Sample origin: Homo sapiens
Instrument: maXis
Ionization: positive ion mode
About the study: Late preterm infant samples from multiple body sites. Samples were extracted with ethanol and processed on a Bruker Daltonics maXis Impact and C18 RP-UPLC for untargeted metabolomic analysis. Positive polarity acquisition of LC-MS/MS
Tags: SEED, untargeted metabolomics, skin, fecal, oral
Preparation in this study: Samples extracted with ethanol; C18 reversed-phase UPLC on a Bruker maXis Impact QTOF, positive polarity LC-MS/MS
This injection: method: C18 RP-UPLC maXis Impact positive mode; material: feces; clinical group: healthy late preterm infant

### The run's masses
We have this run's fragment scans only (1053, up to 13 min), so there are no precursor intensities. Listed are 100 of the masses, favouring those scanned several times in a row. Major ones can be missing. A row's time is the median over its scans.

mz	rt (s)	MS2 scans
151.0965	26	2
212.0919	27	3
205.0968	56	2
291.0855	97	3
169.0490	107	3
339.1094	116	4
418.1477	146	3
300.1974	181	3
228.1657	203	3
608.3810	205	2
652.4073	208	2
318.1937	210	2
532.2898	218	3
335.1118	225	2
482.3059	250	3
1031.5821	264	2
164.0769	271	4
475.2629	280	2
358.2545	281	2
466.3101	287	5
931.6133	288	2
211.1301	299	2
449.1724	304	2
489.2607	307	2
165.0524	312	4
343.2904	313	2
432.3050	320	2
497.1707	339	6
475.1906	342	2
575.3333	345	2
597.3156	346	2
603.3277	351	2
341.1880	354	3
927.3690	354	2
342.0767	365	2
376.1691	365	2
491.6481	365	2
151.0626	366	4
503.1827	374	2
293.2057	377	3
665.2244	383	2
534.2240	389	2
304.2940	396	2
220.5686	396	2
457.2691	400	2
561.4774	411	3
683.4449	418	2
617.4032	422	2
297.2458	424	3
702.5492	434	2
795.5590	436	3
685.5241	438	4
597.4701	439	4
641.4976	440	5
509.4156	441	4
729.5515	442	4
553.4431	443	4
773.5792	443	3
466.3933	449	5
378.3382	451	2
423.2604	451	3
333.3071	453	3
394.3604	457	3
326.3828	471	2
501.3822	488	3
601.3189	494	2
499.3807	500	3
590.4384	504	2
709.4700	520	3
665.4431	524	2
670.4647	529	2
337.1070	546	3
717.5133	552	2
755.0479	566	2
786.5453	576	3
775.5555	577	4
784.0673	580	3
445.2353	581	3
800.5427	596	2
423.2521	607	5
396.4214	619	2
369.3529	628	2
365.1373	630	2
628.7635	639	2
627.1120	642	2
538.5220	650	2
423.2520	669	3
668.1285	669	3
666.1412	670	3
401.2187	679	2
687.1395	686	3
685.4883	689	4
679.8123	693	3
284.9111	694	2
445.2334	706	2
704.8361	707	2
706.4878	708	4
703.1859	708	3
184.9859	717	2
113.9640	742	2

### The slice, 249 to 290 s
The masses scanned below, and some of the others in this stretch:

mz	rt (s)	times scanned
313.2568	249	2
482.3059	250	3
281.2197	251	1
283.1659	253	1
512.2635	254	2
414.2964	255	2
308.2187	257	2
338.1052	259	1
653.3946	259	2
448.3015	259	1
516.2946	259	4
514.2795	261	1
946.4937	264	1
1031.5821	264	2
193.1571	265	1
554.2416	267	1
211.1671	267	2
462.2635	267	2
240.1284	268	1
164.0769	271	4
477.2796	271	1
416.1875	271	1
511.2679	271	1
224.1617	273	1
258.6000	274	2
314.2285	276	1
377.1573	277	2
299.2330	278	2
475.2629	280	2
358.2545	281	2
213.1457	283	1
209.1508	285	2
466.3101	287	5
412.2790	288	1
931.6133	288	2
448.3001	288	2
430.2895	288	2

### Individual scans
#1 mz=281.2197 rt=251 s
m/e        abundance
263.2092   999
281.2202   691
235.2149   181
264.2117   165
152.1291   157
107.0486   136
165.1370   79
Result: Ion formula probably C16H29N2O2+. (p = 0.50).
Annotated peaks: 107.0486 C7H7O+; 165.1370 C10H17N2+; 235.2149 C15H27N2+ (CH2O2 lost); 263.2092 C16H27N2O+ (H2O lost); 281.2202 precursor

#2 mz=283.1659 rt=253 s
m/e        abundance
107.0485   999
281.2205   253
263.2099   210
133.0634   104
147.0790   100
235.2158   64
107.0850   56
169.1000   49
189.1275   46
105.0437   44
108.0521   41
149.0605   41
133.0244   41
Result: Ion formula probably C19H23O2+. A better scan would help confirm this. (p = 0.75).
Annotated peaks: 107.0485 C7H7O+; 107.0850 C8H11+; 133.0634 C9H9O+; 147.0790 C10H11O+; 149.0605 C9H9O2+; 169.1000 C13H13+; 189.1275 C13H17O+ (C6H6O lost)

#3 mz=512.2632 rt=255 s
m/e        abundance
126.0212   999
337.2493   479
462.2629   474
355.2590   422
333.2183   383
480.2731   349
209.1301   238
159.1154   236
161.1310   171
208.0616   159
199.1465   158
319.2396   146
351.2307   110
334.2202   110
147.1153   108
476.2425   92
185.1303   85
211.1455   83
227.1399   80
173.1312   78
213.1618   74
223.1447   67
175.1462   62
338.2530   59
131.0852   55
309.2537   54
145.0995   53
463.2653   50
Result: Composition C26H42NO7S+; not identified further. (p = 0.90). Likely class: Steroids and steroid derivatives.
Annotated peaks: 126.0212 C2H8NO3S+; 131.0852 C10H11+; 145.0995 C11H13+; 147.1153 C11H15+; 159.1154 C12H15+; 161.1310 C12H17+; 173.1312 C13H17+; 175.1462 C13H19+; 185.1303 C14H17+; 199.1465 C15H19+; 209.1301 C16H17+; 211.1455 C16H19+; 213.1618 C16H21+; 223.1447 C17H19+; 227.1399 C16H19O+; 309.2537 C23H33+; 319.2396 C24H31+; 333.2183 C24H29O+; 337.2493 C24H33O+; 355.2590 C24H35O2+; 476.2425 C26H38NO5S+ (2 H2O lost)

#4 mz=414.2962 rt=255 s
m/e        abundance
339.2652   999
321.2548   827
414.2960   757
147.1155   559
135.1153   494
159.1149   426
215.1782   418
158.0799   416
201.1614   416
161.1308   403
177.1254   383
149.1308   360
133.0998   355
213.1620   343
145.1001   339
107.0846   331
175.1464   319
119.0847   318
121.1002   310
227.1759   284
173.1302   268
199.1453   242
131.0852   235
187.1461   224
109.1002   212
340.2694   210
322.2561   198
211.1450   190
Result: Likely Glycoursodeoxycholic acid, CC(CCC(=O)NCC(=O)O)C1CCC2C3C(O)CC4CC(O)CCC4(C)C3CCC12C or a close isomer (C26H43NO5, [M+H-2H2O]+). (p = 0.90). Likely class: Steroids and steroid derivatives.
Annotated peaks: 107.0846 C8H11+; 109.1002 C8H13+; 119.0847 C9H11+; 121.1002 C9H13+; 131.0852 C10H11+; 133.0998 C10H13+; 135.1153 C10H15+; 145.1001 C11H13+; 147.1155 C11H15+; 149.1308 C11H17+; 158.0799 C7H12NO3+; 159.1149 C12H15+; 161.1308 C12H17+; 173.1302 C13H17+; 175.1464 C13H19+; 177.1254 C12H17O+; 187.1461 C14H19+; 199.1453 C15H19+; 201.1614 C15H21+; 211.1450 C16H19+; 213.1620 C16H21+; 215.1782 C16H23+; 227.1759 C17H23+; 321.2548 C24H33+ (C2H7NO3 lost); 339.2652 C24H35O+ (C2H5NO2 lost); 414.2960 precursor
Structure candidates for C26H43NO5 [M+H-2H2O]+, most likely first: Glycoursodeoxycholic acid, CC(CCC(=O)NCC(=O)O)C1CCC2C3C(O)CC4CC(O)CCC4(C)C3CCC12C (13%); Glycohyodeoxycholic acid, CC(CCC(=O)NCC(=O)O)C1CCC2C3CC(O)C4CC(O)CCC4(C)C3CCC12C (4%); other (83%)

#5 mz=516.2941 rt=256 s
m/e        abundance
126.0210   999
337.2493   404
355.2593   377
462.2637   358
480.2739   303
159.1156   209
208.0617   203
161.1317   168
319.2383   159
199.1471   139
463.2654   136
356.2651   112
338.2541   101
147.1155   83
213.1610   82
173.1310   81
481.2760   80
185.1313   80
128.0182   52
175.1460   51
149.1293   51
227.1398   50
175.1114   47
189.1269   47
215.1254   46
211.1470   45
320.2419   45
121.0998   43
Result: Tentatively taurohyocholic acid, CC(CCC(=O)NCCS(=O)(=O)O)C1CCC2C3C(O)C(O)C4CC(O)CCC4(C)C3CCC12C (C26H45NO7S, [M+H]+). (p = 0.58). Likely class: Steroids and steroid derivatives.
Annotated peaks: 121.0998 C9H13+; 126.0210 C2H8NO3S+; 128.0182 CH6NO6+; 147.1155 C11H15+; 159.1156 C12H15+; 161.1317 C12H17+; 173.1310 C13H17+; 175.1114 C12H15O+; 175.1460 C13H19+; 185.1313 C14H17+; 189.1269 C13H17O+; 199.1471 C15H19+; 211.1470 C16H19+; 213.1610 C16H21+; 215.1254 C11H19O4+; 227.1398 C16H19O+; 319.2383 C24H31+; 337.2493 C24H33O+; 355.2593 C24H35O2+; 462.2637 C26H40NO4S+ (3 H2O lost); 480.2739 C26H42NO5S+ (2 H2O lost)
Structure candidates for C26H45NO7S [M+H]+, most likely first: taurohyocholic acid, CC(CCC(=O)NCCS(=O)(=O)O)C1CCC2C3C(O)C(O)C4CC(O)CCC4(C)C3CCC12C (58%); other (42%)

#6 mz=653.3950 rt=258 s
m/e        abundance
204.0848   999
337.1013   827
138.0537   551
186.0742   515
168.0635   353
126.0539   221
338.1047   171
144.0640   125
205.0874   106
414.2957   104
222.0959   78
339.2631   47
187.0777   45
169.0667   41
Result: C34H57N2O10+; most likely C34H56N2O10 as [M+H]+. No structure assigned. (p = 0.93). Likely class: Steroids and steroid derivatives.
Annotated peaks: 126.0539 C6H8NO2+; 138.0537 C7H8NO2+; 144.0640 C6H10NO3+; 168.0635 C8H10NO3+; 186.0742 C8H12NO4+; 204.0848 C8H14NO5+; 222.0959 C8H16NO6+

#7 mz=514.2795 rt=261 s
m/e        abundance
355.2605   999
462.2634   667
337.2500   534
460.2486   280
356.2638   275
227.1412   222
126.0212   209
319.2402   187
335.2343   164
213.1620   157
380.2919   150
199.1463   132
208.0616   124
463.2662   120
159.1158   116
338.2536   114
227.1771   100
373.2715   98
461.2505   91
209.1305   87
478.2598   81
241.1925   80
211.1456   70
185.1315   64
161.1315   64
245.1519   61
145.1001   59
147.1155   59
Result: C26H44NO7S+; most likely C26H43NO7S as [M+H]+. No structure assigned. (p = 0.74). Likely class: Steroids and steroid derivatives.
Annotated peaks: 126.0212 C2H8NO3S+; 145.1001 C11H13+; 147.1155 C11H15+; 159.1158 C12H15+; 161.1315 C12H17+; 185.1315 C14H17+; 199.1463 C15H19+; 209.1305 C16H17+; 211.1456 C16H19+; 213.1620 C16H21+; 227.1412 C16H19O+; 227.1771 C17H23+; 241.1925 C18H25+; 245.1519 C16H21O2+; 335.2343 C24H31O+; 337.2500 C24H33O+; 355.2605 C24H35O2+; 460.2486 C26H38NO4S+ (3 H2O lost); 478.2598 C26H40NO5S+ (2 H2O lost)
Structure candidates for C26H43NO7S [M+H]+, most likely first: 7-oxo-taurodeoxycholate, CC(CCC(=O)NCCS(=O)(=O)O)C1CCC2C3C(=O)CC4CC(O)CCC4(C)C3CC(O)C12C (9%); CC(CCC(=O)NCCS(=O)(=O)O)C1CCC23C4C(CC(O)C12C)C1(C)CCC(O)CC1CC43O (3%); other (88%)

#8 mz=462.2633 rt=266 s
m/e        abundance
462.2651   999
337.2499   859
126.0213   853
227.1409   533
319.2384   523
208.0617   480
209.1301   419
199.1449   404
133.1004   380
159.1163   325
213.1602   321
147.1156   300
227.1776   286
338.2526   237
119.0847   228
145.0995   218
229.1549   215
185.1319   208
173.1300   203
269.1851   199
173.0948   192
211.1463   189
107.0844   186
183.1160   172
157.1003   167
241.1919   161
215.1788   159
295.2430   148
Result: Ion formula probably C26H40NO4S+. (p = 0.64).
Annotated peaks: 107.0844 C8H11+; 119.0847 C9H11+; 126.0213 C2H8NO3S+; 133.1004 C10H13+; 145.0995 C11H13+; 147.1156 C11H15+; 157.1003 C12H13+; 159.1163 C12H15+; 173.0948 C12H13O+; 173.1300 C13H17+; 183.1160 C14H15+; 185.1319 C14H17+; 199.1449 C15H19+; 209.1301 C16H17+; 211.1463 C16H19+; 215.1788 C16H23+; 227.1409 C16H19O+; 227.1776 C17H23+; 241.1919 C18H25+; 319.2384 C24H31+; 337.2499 C24H33O+; 462.2651 precursor

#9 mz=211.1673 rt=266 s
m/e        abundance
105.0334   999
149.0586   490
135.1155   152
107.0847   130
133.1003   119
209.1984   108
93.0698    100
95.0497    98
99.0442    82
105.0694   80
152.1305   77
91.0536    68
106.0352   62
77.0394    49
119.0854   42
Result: Ion formula probably C13H23O2+. A better scan would help confirm this.

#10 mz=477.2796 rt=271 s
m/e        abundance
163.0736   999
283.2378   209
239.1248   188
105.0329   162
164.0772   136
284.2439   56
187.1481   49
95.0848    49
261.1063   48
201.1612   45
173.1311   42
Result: Ion formula probably C27H41O7+. A better scan would help confirm this. (p = 0.69).
Annotated peaks: 95.0848 C7H11+; 105.0329 C7H5O+; 163.0736 C10H11O2+; 173.1311 C13H17+; 187.1481 C14H19+; 201.1612 C15H21+; 239.1248 C13H19O4+; 283.2378 C21H31+

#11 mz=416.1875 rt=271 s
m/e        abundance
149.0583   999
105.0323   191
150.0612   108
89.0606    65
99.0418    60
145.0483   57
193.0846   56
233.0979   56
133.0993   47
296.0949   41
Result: C19H30NO9+; most likely C19H26O9 as [M+NH4]+. No structure assigned. (p = 0.87). Likely class: Benzene and substituted derivatives. A better scan would help confirm this.
Annotated peaks: 89.0606 C4H9O2+; 99.0418 C5H7O2+; 105.0323 C7H5O+; 133.0993 C10H13+; 145.0483 C6H9O4+; 149.0583 C9H9O2+; 193.0846 C11H13O3+; 296.0949 C10H18NO9+
Structure candidates for C19H26O9 [M+NH4]+, most likely first: O=C(O)CCC(=O)OCCOCCOCCOCCOC(=O)c1ccccc1 (in silico) (17%); other (83%)

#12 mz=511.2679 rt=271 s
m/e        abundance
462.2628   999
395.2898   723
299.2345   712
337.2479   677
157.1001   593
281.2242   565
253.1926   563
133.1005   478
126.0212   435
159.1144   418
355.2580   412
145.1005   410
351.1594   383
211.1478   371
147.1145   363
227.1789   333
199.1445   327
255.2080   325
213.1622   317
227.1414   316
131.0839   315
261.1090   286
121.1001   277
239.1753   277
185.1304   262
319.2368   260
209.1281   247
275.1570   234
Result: Ion formula probably C27H43O7S+. A better scan would help confirm this. (p = 0.69).
Annotated peaks: 121.1001 C9H13+; 131.0839 C10H11+; 133.1005 C10H13+; 145.1005 C11H13+; 147.1145 C11H15+; 157.1001 C12H13+; 159.1144 C12H15+; 185.1304 C14H17+; 211.1478 C16H19+; 213.1622 C16H21+; 227.1414 C16H19O+; 227.1789 C17H23+; 253.1926 C19H25+; 255.2080 C19H27+; 261.1090 C15H17O4+; 281.2242 C21H29+; 299.2345 C21H31O+; 319.2368 C24H31+; 337.2479 C24H33O+; 351.1594 C19H27O4S+; 355.2580 C24H35O2+

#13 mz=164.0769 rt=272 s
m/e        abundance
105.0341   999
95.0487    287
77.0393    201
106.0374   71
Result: Composition C10H11O2+; not identified further. What was isolated is the M+1 isotope of that ion. (p = 0.92)

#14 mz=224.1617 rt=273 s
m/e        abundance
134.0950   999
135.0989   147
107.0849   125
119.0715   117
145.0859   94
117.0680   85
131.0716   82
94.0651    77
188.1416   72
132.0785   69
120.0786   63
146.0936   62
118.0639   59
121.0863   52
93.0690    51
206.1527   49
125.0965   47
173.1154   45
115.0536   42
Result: Ion formula probably C13H22NO2+. A better scan would help confirm this. (p = 0.63).
Annotated peaks: 93.0690 C7H9+; 94.0651 C6H8N+; 107.0849 C8H11+; 115.0536 C9H7+; 117.0680 C9H9+; 118.0639 C8H8N+; 120.0786 C8H10N+; 125.0965 C8H13O+ (C5H9NO lost); 134.0950 C9H12N+ (C4H10O2 lost); 188.1416 C13H18N+ (2 H2O lost); 206.1527 C13H20NO+ (H2O lost)

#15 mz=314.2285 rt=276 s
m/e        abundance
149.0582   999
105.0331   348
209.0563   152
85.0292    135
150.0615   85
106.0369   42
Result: Ion formula probably C17H32NO4+. A better scan would help confirm this. (p = 0.74).
Annotated peaks: 85.0292 C4H5O2+; 105.0331 C7H5O+; 149.0582 C9H9O2+

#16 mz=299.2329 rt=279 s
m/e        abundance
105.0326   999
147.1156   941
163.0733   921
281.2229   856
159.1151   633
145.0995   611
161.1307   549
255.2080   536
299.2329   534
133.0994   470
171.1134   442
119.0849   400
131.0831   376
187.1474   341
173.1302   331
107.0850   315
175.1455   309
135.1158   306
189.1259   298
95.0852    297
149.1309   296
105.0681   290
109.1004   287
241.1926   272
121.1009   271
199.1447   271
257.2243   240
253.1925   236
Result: Ion formula probably C21H31O+. (p = 0.73).
Annotated peaks: 95.0852 C7H11+; 105.0326 C7H5O+; 105.0681 C8H9+; 107.0850 C8H11+; 109.1004 C8H13+; 119.0849 C9H11+; 121.1009 C9H13+; 131.0831 C10H11+; 133.0994 C10H13+; 135.1158 C10H15+; 145.0995 C11H13+; 147.1156 C11H15+; 149.1309 C11H17+; 159.1151 C12H15+; 161.1307 C12H17+; 173.1302 C13H17+; 175.1455 C13H19+; 187.1474 C14H19+; 189.1259 C13H17O+; 241.1926 C18H25+ (C3H6O lost); 253.1925 C19H25+ (C2H6O lost); 255.2080 C19H27+ (C2H4O lost); 257.2243 C19H29+ (C2H2O lost); 281.2229 C21H29+ (H2O lost); 299.2329 precursor
Structure candidates, most likely first: CC(=O)C1(O)CCC2C3CCC4CC(O)CCC4(C)C3CCC21C as [M+H-2H2O]+ (22%); 5beta-pregnan-3,20-dione, CC(=O)C1CCC2C3CCC4CC(=O)CCC4(C)C3CCC12C as [M+H-H2O]+ (21%); CC(=O)C1(O)CCC2C3CCC4CCC=CC4(C)C3CCC21C as [M+H-H2O]+ (10%); other (47%)

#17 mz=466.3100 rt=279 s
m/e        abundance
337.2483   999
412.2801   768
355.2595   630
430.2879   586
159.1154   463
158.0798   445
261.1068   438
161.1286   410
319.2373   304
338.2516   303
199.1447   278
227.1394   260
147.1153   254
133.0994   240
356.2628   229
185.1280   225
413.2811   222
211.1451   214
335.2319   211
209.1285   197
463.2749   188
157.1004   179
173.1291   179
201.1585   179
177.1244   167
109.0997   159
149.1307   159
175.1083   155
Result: [M+H]+ of C26H43NO6; a weak lead is glycohyocholic acid, CC(CCC(=O)NCC(=O)O)C1CCC2C3C(O)C(O)C4CC(O)CCC4(C)C3CCC12C or something close to it. A better scan would help confirm this. (p = 0.69).
Annotated peaks: 109.0997 C8H13+; 133.0994 C10H13+; 147.1153 C11H15+; 149.1307 C11H17+; 157.1004 C12H13+; 158.0798 C7H12NO3+; 159.1154 C12H15+; 211.1451 C16H19+; 227.1394 C16H19O+; 319.2373 C24H31+; 335.2319 C24H31O+; 337.2483 C24H33O+; 355.2595 C24H35O2+
Structure candidates for C26H43NO6 [M+H]+, most likely first: glycohyocholic acid, CC(CCC(=O)NCC(=O)O)C1CCC2C3C(O)C(O)C4CC(O)CCC4(C)C3CCC12C (44%); CC(CCC(=O)NCC(=O)O)C1CCC2C3(O)CCC4CC(O)CCC4(C)C3CC(O)C12C (5%); CC(CCC(=O)NCC(=O)O)C1CCC2C3CC(O)C4(O)CC(O)CCC4(C)C3CCC12C (4%); other (47%)

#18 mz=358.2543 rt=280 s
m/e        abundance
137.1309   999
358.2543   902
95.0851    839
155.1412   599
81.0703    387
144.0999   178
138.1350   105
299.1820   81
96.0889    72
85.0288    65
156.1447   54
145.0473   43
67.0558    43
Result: Ion formula probably C19H36NO5+. A better scan would help confirm this. (p = 0.71).
Annotated peaks: 67.0558 C5H7+; 81.0703 C6H9+; 85.0288 C4H5O2+; 95.0851 C7H11+; 137.1309 C10H17+; 144.0999 C7H14NO2+; 145.0473 C6H9O4+; 155.1412 C10H19O+; 299.1820 C16H27O5+ (C3H9N lost); 358.2543 precursor

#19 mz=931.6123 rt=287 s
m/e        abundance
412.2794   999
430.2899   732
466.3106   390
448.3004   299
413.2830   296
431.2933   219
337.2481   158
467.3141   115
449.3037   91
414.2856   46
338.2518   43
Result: Comes out with scan 17, and together they fit one molecule, C26H43NO6, as [M+H]+ there and [2M+H]+ here. Without that clue: Likely glycocholic acid, CC(CCC(=O)NCC(=O)O)C1CCC2C3C(O)CC4CC(O)CCC4(C)C3CC(O)C12C or a close isomer (C26H43NO6, [2M+H]+). Another ion of the same compound would help confirm this. (p = 0.76)

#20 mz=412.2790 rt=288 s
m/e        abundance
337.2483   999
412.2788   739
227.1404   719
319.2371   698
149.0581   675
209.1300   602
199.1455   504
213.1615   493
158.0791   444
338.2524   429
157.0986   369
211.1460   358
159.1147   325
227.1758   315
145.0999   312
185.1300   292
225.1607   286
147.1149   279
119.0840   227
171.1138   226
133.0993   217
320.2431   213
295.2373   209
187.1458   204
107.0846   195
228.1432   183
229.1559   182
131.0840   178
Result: Composition C26H38NO3+; not identified further. Possibly formed in the source. (p = 0.98).
Annotated peaks: 107.0846 C8H11+; 119.0840 C9H11+; 131.0840 C10H11+; 133.0993 C10H13+; 145.0999 C11H13+; 147.1149 C11H15+; 149.0581 C9H9O2+; 157.0986 C12H13+; 158.0791 C7H12NO3+; 159.1147 C12H15+; 185.1300 C14H17+; 187.1458 C14H19+; 199.1455 C15H19+; 209.1300 C16H17+; 211.1460 C16H19+; 213.1615 C16H21+; 225.1607 C17H21+; 227.1404 C16H19O+; 227.1758 C17H23+; 229.1559 C16H21O+; 295.2373 C22H31+; 319.2371 C24H31+ (C2H7NO3 lost); 337.2483 C24H33O+ (C2H5NO2 lost); 412.2788 precursor

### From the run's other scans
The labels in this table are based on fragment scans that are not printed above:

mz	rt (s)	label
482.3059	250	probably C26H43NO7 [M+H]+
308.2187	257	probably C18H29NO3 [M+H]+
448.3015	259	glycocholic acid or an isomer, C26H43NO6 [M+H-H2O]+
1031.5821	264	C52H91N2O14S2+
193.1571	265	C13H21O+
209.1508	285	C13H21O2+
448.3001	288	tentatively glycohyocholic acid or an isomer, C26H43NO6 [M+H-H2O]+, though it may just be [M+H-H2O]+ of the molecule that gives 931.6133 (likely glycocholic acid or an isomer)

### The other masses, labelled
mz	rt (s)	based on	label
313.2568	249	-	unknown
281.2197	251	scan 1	tentatively C16H29N2O2+
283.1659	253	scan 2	tentatively C19H23O2+
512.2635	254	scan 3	C26H42NO7S+
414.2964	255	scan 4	likely Glycoursodeoxycholic acid or an isomer, C26H43NO5 [M+H-2H2O]+
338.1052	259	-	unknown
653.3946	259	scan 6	probably C34H56N2O10 [M+H]+
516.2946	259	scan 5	tentatively taurohyocholic acid, C26H45NO7S [M+H]+
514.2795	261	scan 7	probably C26H43NO7S [M+H]+
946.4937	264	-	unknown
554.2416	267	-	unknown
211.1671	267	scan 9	tentatively C13H23O2+
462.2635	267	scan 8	tentatively C26H40NO4S+
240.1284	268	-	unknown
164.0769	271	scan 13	perhaps an isotope peak of C10H11O2+
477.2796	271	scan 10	tentatively C27H41O7+
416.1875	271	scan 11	probably C19H26O9 [M+NH4]+
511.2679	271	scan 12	tentatively C27H43O7S+
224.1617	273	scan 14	tentatively C13H22NO2+
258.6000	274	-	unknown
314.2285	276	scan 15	tentatively C17H32NO4+
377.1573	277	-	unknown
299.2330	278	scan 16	tentatively C21H31O+
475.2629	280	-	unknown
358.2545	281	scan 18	tentatively C19H36NO5+
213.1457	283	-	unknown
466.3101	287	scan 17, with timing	tentatively glycohyocholic acid or an isomer, C26H43NO6 [M+H]+, though it may just be [M+H]+ of the molecule that gives 931.6133 (likely glycocholic acid or an isomer)
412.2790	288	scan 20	probably C26H38NO3+
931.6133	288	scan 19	likely glycocholic acid or an isomer, C26H43NO6 [2M+H]+
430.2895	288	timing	probably [M+H-2H2O]+ of the molecule that gives 931.6133 (likely glycocholic acid or an isomer)

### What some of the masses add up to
- At 288 s, 2 masses probably come from one molecule, likely glycocholic acid or an isomer (C26H43NO6): 931.6133 [2M+H]+ and 430.2895 [M+H-2H2O]+.